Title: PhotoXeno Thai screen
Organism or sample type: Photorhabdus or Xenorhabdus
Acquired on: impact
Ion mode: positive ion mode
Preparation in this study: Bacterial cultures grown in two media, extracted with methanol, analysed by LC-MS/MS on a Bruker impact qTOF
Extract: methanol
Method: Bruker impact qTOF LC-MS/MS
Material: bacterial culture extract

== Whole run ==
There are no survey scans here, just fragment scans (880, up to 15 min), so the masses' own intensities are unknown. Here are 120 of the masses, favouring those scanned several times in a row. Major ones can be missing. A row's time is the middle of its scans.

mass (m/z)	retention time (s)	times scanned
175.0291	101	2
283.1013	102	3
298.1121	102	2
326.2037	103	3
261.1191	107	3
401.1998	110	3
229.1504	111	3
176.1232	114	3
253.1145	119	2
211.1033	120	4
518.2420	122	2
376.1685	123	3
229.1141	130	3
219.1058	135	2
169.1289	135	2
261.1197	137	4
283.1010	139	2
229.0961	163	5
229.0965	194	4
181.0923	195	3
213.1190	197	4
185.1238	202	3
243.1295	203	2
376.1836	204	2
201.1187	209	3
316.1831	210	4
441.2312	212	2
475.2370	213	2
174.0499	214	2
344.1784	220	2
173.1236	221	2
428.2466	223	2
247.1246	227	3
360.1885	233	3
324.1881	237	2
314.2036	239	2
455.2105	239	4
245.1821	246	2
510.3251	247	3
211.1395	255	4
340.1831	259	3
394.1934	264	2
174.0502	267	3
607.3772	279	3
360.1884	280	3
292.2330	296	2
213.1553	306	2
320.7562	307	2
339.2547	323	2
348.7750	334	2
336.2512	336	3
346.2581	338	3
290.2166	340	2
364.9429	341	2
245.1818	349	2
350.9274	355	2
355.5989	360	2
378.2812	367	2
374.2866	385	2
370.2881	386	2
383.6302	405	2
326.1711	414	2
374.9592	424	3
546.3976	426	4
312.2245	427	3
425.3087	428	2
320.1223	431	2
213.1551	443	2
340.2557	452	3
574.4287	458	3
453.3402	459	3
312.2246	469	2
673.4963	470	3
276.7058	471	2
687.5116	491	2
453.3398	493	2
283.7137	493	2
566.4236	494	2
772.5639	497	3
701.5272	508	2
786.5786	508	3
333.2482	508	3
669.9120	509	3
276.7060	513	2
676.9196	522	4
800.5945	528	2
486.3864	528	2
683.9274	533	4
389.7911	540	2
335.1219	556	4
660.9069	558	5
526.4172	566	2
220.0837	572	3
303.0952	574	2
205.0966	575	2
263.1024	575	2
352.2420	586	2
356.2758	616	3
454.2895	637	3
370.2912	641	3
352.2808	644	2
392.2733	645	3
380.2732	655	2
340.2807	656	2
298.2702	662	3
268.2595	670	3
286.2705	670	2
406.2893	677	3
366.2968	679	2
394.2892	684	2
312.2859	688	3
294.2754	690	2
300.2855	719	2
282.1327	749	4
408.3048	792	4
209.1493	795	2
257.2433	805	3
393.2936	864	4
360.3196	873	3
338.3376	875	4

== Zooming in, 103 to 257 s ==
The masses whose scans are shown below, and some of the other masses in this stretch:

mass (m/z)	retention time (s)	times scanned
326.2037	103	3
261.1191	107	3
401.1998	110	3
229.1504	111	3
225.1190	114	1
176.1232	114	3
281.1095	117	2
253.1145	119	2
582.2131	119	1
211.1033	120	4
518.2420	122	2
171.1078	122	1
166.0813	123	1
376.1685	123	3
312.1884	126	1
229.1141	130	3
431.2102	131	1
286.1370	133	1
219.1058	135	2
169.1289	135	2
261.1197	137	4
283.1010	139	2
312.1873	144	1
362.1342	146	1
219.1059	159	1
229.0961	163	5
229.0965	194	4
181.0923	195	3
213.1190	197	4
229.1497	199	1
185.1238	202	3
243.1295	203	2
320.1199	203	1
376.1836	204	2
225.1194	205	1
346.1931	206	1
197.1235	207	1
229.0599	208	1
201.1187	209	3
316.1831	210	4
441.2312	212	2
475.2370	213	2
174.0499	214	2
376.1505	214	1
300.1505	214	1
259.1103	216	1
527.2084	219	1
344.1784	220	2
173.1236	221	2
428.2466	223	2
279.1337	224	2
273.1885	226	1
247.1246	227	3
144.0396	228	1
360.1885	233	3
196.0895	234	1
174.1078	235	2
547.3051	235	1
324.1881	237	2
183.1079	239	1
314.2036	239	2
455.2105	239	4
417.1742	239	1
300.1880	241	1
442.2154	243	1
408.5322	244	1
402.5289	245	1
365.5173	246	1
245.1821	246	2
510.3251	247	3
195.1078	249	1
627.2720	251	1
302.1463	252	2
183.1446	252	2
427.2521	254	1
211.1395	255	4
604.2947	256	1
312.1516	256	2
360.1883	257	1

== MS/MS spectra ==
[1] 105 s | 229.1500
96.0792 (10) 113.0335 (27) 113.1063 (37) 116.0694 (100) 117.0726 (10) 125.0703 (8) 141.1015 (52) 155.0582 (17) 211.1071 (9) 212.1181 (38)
No confident formula. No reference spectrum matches.

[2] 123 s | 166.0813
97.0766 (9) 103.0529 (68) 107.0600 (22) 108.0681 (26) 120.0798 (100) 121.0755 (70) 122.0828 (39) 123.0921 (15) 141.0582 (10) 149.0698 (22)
Low-mass fragments fit 97.0766 C5H9N2+. No confident formula. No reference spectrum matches.

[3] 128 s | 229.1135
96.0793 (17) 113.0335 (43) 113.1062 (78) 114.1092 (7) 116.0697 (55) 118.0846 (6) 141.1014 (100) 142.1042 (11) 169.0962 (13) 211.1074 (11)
Low-mass fragments fit 118.0846 C5H12NO2+, 116.0697 C5H10NO2+, 113.1062 C6H13N2+. No confident formula. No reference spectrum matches.

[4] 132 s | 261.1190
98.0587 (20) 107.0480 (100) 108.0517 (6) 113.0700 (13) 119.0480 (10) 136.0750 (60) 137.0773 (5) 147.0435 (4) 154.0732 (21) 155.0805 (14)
Likely cyclo(tyrosyl-prolyl), O=C1NC(Cc2ccc(O)cc2)C(=O)N2CCCC12 or a close isomer (C14H16N2O3, [M+H]+).
Peak assignments: m/z 98.0587 C5H8NO+ (loss of C9H9NO2); m/z 107.0480 C7H7O+ (loss of C7H10N2O2); m/z 113.0700 C5H9N2O+ (loss of C9H8O2); m/z 119.0480 C8H7O+ (loss of C6H10N2O2); m/z 136.0750 C8H10NO+ (loss of C6H7NO2); m/z 155.0805 C7H11N2O2+ (loss of C7H6O)

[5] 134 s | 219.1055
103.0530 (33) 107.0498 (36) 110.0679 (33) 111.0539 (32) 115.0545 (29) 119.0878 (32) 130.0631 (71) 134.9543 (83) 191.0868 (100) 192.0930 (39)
No confident formula. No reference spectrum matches.

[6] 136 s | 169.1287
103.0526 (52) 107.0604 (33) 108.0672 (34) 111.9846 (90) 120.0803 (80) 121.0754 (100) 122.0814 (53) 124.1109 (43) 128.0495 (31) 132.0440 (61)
No confident formula. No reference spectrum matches.

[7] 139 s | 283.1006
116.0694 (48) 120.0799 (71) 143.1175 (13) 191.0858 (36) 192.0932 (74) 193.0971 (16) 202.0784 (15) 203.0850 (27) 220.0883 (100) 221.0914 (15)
Appears at about the same time as scan 4, and the two masses fit one molecule, C14H16N2O3, as [M+H]+ there and [M+Na]+ here. So this ion is probably C14H16N2NaO3+.

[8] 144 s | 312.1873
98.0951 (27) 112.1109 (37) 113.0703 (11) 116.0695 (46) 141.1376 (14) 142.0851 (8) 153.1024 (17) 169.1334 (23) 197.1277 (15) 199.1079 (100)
Low-mass fragments fit 141.1376 C8H17N2+, 116.0695 C5H10NO2+, 112.1109 C7H14N+, 98.0951 C6H12N+. No confident formula. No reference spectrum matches.

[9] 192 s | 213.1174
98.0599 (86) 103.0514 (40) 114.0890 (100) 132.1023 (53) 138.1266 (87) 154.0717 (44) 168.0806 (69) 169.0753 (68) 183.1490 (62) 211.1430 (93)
No confident formula. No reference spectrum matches.

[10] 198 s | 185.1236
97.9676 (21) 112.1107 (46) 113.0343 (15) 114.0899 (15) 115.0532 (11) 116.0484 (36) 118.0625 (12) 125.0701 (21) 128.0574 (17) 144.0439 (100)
Low-mass fragments fit 112.1107 C7H14N+. No confident formula. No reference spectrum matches.

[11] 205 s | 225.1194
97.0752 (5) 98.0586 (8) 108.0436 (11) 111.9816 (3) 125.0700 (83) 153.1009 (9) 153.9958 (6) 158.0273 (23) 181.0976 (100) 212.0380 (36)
The ion is C11H17N2O3+. A better scan would help confirm this.
Peak assignments: m/z 97.0752 C5H9N2+ (loss of C6H8O3); m/z 98.0586 C5H8NO+ (loss of C6H9NO2); m/z 108.0436 C6H6NO+ (loss of C5H11NO2); m/z 125.0700 C6H9N2O+ (loss of C5H8O2); m/z 153.1009 C8H13N2O+ (loss of C3H4O2); m/z 181.0976 C9H13N2O2+ (loss of C2H4O)

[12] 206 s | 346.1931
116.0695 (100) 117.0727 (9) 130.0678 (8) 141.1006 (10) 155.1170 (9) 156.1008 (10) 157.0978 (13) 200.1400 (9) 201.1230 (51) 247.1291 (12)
Low-mass fragments fit 116.0695 C5H10NO2+. No confident formula. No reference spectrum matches.

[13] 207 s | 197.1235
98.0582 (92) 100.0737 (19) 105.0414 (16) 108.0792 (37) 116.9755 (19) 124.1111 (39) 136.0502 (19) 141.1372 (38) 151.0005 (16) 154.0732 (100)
Low-mass fragments fit 141.1372 C8H17N2+. No confident formula. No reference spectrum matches.

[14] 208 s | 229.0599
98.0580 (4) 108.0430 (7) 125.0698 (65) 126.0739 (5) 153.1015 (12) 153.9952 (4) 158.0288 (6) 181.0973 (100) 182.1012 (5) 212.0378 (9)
Ion formula probably C9H13N2O3S+. The call may need more than this one scan.
Peak assignments: m/z 108.0430 C6H6NO+ (loss of C3H7NO2S); m/z 125.0698 C6H9N2O+ (loss of C3H4O2S); m/z 153.1015 C8H13N2O+ (loss of CO2S); m/z 181.0973 C9H13N2O2+ (loss of OS); m/z 212.0378 C9H10NO3S+ (loss of NH3)

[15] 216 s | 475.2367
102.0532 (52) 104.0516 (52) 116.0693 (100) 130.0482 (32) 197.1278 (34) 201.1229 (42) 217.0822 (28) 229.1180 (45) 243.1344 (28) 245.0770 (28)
Likely formula C20H34N4O9 ([M+H]+, ion C20H35N4O9+). A better scan would help confirm this.
Peak assignments: m/z 116.0693 C5H10NO2+; m/z 130.0482 C5H8NO3+; m/z 197.1278 C10H17N2O2+; m/z 201.1229 C9H17N2O3+; m/z 229.1180 C10H17N2O4+

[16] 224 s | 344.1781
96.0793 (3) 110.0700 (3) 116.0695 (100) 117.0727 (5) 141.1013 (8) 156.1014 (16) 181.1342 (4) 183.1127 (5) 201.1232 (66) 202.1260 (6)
Likely formula C15H25N3O6 ([M+H]+, ion C15H26N3O6+). Likely class: Carboxylic acids and derivatives.
Peak assignments: m/z 116.0695 C5H10NO2+; m/z 141.1013 C7H13N2O+; m/z 156.1014 C8H14NO2+ (loss of C7H12N2O4); m/z 183.1127 C9H15N2O2+ (loss of C6H11NO4); m/z 201.1232 C9H17N2O3+ (loss of C6H9NO3)
Ranked candidates for C15H25N3O6 [M+H]+: Asp-Ile-Pro, CCC(C)C(NC(=O)C(N)CC(=O)O)C(=O)N1CCCC1C(=O)O: 0.28; Asp-Leu-Pro, CC(C)CC(NC(=O)C(N)CC(=O)O)C(=O)N1CCCC1C(=O)O: 0.05; none of these: 0.67

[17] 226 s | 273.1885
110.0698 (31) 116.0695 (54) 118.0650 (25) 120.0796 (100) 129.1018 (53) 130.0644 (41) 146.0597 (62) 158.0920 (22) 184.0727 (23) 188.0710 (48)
Low-mass fragments fit 116.0695 C5H10NO2+. No confident formula. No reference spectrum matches.

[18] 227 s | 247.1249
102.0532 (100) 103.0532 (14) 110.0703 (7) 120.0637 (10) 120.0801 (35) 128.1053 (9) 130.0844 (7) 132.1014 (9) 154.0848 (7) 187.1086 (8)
Low-mass fragments fit 120.0637 C4H10NO3+, 102.0532 C4H8NO2+. Formula candidates: C10H19N2O5+ 0.10. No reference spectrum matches.

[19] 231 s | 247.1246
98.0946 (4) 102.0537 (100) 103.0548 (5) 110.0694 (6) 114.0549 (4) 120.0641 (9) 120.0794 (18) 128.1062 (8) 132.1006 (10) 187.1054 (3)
Low-mass fragments fit 120.0641 C4H10NO3+, 102.0537 C4H8NO2+. Formula candidates: C10H19N2O5+ 0.11. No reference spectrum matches.

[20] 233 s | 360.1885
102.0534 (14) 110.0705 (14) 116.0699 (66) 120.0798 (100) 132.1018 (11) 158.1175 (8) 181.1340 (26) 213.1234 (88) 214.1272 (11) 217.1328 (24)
Likely Phe-Pro-Pro, NC(Cc1ccccc1)C(=O)N1CCCC1C(=O)N1CCCC1C(=O)O or a close isomer (C19H25N3O4, [M+H]+).
Peak assignments: m/z 102.0534 C4H8NO2+; m/z 110.0705 C5H8N3+; m/z 116.0699 C5H10NO2+; m/z 120.0798 C8H10N+; m/z 132.1018 C6H14NO2+; m/z 158.1175 C8H16NO2+; m/z 181.1340 C10H17N2O+ (loss of C9H9NO3); m/z 213.1234 C10H17N2O3+ (loss of C9H9NO); m/z 217.1328 C13H17N2O+ (loss of C6H9NO3)

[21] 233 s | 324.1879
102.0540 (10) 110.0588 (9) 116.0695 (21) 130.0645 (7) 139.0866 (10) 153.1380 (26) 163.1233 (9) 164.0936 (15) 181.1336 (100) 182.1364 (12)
Likely formula C16H25N3O4 ([M+H]+, ion C16H26N3O4+). A better scan would help confirm this.
Peak assignments: m/z 102.0540 C4H8NO2+; m/z 110.0588 C6H8NO+; m/z 116.0695 C5H10NO2+; m/z 130.0645 C9H8N+ (loss of C7H18N2O4); m/z 139.0866 C7H11N2O+ (loss of C9H15NO3); m/z 153.1380 C9H17N2+ (loss of C7H9NO4); m/z 163.1233 C10H15N2+ (loss of C6H11NO4); m/z 181.1336 C10H17N2O+ (loss of C6H9NO3)

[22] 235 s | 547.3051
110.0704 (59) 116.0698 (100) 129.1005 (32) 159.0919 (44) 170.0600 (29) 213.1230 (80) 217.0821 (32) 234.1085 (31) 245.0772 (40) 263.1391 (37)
Low-mass fragments fit 116.0698 C5H10NO2+. No confident formula. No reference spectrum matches.

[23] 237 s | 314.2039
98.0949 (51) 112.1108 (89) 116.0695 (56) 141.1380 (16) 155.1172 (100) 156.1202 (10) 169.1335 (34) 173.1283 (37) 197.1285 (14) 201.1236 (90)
The ion is C15H28N3O4+. A better scan would help confirm this.
Peak assignments: m/z 98.0949 C6H12N+; m/z 112.1108 C7H14N+; m/z 116.0695 C5H10NO2+ (loss of C10H18N2O2); m/z 141.1380 C8H17N2+ (loss of C7H11NO4); m/z 155.1172 C8H15N2O+ (loss of C7H13NO3); m/z 169.1335 C9H17N2O+ (loss of C6H11NO3); m/z 173.1283 C8H17N2O2+ (loss of C7H11NO2); m/z 197.1285 C10H17N2O2+ (loss of C5H11NO2); m/z 201.1236 C9H17N2O3+ (loss of C6H11NO)

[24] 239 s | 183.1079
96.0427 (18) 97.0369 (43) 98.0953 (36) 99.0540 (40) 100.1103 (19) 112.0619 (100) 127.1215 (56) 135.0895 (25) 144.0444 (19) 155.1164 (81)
Low-mass fragments fit 127.1215 C7H15N2+, 100.1103 C6H14N+, 98.0953 C6H12N+. No confident formula. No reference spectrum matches.

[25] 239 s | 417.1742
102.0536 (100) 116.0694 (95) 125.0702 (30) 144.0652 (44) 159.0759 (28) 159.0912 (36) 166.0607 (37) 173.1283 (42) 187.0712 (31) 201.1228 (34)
Ion formula probably C20H25N4O6+.
Peak assignments: m/z 102.0536 C4H8NO2+; m/z 116.0694 C5H10NO2+; m/z 125.0702 C6H9N2O+; m/z 144.0652 C6H10NO3+; m/z 159.0759 C6H11N2O3+; m/z 159.0912 C10H11N2+; m/z 166.0607 C7H8N3O2+; m/z 173.1283 C8H17N2O2+; m/z 187.0712 C7H11N2O4+; m/z 201.1228 C9H17N2O3+

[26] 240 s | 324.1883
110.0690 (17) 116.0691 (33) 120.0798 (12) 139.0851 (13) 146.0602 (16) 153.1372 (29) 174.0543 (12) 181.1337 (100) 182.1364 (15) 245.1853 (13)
Low-mass fragments fit 116.0691 C5H10NO2+. Formula candidates: C16H26N3O4+ 0.09. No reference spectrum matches.

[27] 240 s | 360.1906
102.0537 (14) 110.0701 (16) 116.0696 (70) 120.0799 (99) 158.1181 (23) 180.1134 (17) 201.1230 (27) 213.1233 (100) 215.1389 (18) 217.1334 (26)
Likely formula C19H25N3O4 ([M+H]+, ion C19H26N3O4+). A better scan would help confirm this.
Peak assignments: m/z 102.0537 C4H8NO2+; m/z 110.0701 C5H8N3+; m/z 116.0696 C5H10NO2+; m/z 120.0799 C8H10N+; m/z 158.1181 C8H16NO2+; m/z 201.1230 C9H17N2O3+ (loss of C10H9NO); m/z 213.1233 C10H17N2O3+ (loss of C9H9NO); m/z 215.1389 C10H19N2O3+ (loss of C9H7NO); m/z 217.1334 C13H17N2O+ (loss of C6H9NO3)
Ranked candidates for C19H25N3O4 [M+H]+: Pro-Phe-Pro, O=C(NC(Cc1ccccc1)C(=O)N1CCCC1C(=O)O)C1CCCN1: 0.32; none of these: 0.68

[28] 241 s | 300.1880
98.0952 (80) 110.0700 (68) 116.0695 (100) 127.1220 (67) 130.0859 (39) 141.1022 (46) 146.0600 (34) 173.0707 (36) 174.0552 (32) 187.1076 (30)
Low-mass fragments fit 127.1220 C7H15N2+, 116.0695 C5H10NO2+, 98.0952 C6H12N+. No confident formula. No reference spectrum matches.

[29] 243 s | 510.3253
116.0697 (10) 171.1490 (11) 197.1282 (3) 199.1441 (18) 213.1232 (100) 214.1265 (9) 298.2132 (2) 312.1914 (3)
Likely CC(C)C(N)C(=O)NC(C(=O)NC(C(=O)N1CCCC1C(=O)N1CCCC1C(=O)O)C(C)C)C(C)C or a close isomer (C25H43N5O6, [M+H]+).
Peak assignments: m/z 116.0697 C5H10NO2+; m/z 171.1490 C9H19N2O+; m/z 199.1441 C10H19N2O2+; m/z 213.1232 C10H17N2O3+

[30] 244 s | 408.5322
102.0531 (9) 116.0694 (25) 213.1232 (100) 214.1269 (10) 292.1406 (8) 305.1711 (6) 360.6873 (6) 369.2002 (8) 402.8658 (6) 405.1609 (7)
Low-mass fragments fit 116.0694 C5H10NO2+, 102.0531 C4H8NO2+. No confident formula. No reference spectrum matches.

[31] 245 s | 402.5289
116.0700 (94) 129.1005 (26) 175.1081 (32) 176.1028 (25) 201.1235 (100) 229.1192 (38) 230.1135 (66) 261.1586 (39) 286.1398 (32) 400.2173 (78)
Low-mass fragments fit 116.0700 C5H10NO2+. No confident formula. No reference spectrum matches.

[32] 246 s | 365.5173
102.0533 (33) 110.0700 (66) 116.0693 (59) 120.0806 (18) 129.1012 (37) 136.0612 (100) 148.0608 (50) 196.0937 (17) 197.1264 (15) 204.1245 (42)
Low-mass fragments fit 116.0693 C5H10NO2+, 102.0533 C4H8NO2+. No confident formula. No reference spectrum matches.

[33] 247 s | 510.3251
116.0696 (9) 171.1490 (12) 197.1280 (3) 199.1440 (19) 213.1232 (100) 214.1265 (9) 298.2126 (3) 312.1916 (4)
Likely CC(C)C(N)C(=O)NC(C(=O)NC(C(=O)N1CCCC1C(=O)N1CCCC1C(=O)O)C(C)C)C(C)C or a close isomer (C25H43N5O6, [M+H]+).
Peak assignments: m/z 116.0696 C5H10NO2+; m/z 171.1490 C9H19N2O+; m/z 199.1440 C10H19N2O2+; m/z 213.1232 C10H17N2O3+

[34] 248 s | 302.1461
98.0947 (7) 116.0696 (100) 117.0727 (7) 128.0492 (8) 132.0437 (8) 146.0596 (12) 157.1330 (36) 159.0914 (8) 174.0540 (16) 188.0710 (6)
Low-mass fragments fit 128.0492 C9H6N+, 116.0696 C5H10NO2+, 98.0947 C6H12N+. No confident formula. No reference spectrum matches.

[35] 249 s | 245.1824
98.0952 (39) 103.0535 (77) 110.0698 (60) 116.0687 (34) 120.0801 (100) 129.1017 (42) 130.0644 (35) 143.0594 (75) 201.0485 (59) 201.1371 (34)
Ion formula probably C12H25N2O3+. May be an in-source fragment.

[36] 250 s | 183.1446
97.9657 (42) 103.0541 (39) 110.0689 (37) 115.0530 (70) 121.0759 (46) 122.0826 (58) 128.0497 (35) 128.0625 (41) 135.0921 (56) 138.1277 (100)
No confident formula. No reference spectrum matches.

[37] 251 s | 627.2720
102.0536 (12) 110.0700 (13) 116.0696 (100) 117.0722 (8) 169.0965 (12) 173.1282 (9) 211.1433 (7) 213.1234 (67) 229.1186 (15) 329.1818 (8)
Low-mass fragments fit 116.0696 C5H10NO2+, 102.0536 C4H8NO2+. No confident formula. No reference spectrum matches.

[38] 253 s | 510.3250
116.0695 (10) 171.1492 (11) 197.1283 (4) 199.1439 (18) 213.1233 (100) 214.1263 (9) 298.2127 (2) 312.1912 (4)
Likely CC(C)C(N)C(=O)NC(C(=O)NC(C(=O)N1CCCC1C(=O)N1CCCC1C(=O)O)C(C)C)C(C)C or a close isomer (C25H43N5O6, [M+H]+).
Peak assignments: m/z 116.0695 C5H10NO2+; m/z 171.1492 C9H19N2O+; m/z 199.1439 C10H19N2O2+; m/z 213.1233 C10H17N2O3+

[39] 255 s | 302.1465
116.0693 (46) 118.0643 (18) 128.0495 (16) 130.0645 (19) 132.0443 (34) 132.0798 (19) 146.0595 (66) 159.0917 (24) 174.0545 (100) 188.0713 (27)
Tentatively trp-pro, NC(Cc1c[nH]c2ccccc12)C(=O)N1CCCC1C(=O)O or a related isomer (C16H19N3O3, [M+H]+). A better scan would help confirm this.
Peak assignments: m/z 116.0693 C5H10NO2+ (loss of C11H10N2O); m/z 118.0643 C8H8N+ (loss of C8H12N2O3); m/z 128.0495 C9H6N+ (loss of C7H14N2O3); m/z 130.0645 C9H8N+ (loss of C7H12N2O3); m/z 132.0443 C8H6NO+ (loss of C8H14N2O2); m/z 132.0798 C9H10N+ (loss of C7H10N2O3); m/z 146.0595 C9H8NO+ (loss of C7H12N2O2); m/z 159.0917 C10H11N2+ (loss of C6H9NO3); m/z 174.0545 C10H8NO2+ (loss of C6H12N2O); m/z 188.0713 C11H10NO2+ (loss of C5H10N2O)

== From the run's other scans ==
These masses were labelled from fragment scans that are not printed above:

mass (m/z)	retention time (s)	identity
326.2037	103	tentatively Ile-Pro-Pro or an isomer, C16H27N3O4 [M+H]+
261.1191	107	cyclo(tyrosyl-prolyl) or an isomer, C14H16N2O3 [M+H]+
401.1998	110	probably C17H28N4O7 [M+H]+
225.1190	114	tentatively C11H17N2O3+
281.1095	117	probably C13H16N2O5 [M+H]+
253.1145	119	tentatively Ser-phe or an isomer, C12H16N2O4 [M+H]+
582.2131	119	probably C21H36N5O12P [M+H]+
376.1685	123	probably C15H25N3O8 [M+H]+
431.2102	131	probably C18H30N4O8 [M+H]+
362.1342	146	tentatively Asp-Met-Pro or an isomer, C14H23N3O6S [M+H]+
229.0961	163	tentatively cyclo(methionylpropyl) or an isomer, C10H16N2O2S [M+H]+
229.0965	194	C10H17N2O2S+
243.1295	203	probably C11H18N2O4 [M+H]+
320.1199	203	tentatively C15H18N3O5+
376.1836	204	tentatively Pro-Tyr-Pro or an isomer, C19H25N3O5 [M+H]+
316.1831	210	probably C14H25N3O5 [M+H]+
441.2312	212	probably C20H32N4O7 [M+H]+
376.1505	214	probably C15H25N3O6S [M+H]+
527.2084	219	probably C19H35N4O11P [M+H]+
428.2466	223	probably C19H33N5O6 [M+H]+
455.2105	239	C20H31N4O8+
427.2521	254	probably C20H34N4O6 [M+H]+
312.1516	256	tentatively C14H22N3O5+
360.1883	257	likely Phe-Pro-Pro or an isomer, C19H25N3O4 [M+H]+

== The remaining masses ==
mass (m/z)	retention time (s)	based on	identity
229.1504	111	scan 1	unknown
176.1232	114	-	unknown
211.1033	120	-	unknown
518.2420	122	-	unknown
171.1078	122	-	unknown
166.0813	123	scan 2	unknown
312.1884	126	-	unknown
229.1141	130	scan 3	unknown
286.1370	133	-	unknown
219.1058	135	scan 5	unknown
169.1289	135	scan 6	unknown
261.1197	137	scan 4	likely cyclo(tyrosyl-prolyl) or an isomer, C14H16N2O3 [M+H]+
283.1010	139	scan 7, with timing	probably [M+Na]+ of the molecule that gives 261.1197 (likely cyclo(tyrosyl-prolyl) or an isomer)
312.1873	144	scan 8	unknown
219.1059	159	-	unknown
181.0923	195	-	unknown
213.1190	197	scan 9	unknown
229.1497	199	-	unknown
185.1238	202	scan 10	unknown
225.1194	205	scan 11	probably C11H17N2O3+
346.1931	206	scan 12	unknown
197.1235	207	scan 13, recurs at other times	unknown (perhaps background, or a peak's tail)
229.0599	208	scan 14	tentatively C9H13N2O3S+
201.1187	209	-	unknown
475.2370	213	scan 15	probably C20H34N4O9 [M+H]+
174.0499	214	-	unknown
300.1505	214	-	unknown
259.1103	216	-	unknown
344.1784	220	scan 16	probably C15H25N3O6 [M+H]+
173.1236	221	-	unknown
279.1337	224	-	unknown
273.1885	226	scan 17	unknown
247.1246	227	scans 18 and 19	unknown
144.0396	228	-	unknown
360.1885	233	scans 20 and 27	likely Phe-Pro-Pro or an isomer, C19H25N3O4 [M+H]+
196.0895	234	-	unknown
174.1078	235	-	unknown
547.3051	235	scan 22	unknown
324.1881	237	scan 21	probably C16H25N3O4 [M+H]+
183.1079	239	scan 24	unknown
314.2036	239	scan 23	probably C15H28N3O4+
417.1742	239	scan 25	tentatively C20H25N4O6+
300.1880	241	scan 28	unknown
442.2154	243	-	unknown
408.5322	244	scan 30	unknown
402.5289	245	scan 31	unknown
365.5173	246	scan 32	unknown
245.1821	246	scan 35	tentatively C12H25N2O3+
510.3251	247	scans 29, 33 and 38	likely CC(C)C(N)C(=O)NC(C(=O)NC(C(=O)N1CCCC1C(=O)N1CCCC1C(=O)O)C(C)C)C(C)C or an isomer, C25H43N5O6 [M+H]+
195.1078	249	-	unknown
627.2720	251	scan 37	unknown
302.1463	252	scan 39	tentatively trp-pro or an isomer, C16H19N3O3 [M+H]+
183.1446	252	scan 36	unknown
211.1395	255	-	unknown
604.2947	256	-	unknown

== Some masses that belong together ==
- At 137 s, 2 masses probably come from one molecule, likely cyclo(tyrosyl-prolyl) or an isomer (C14H16N2O3): 261.1197 [M+H]+ and 283.1010 [M+Na]+.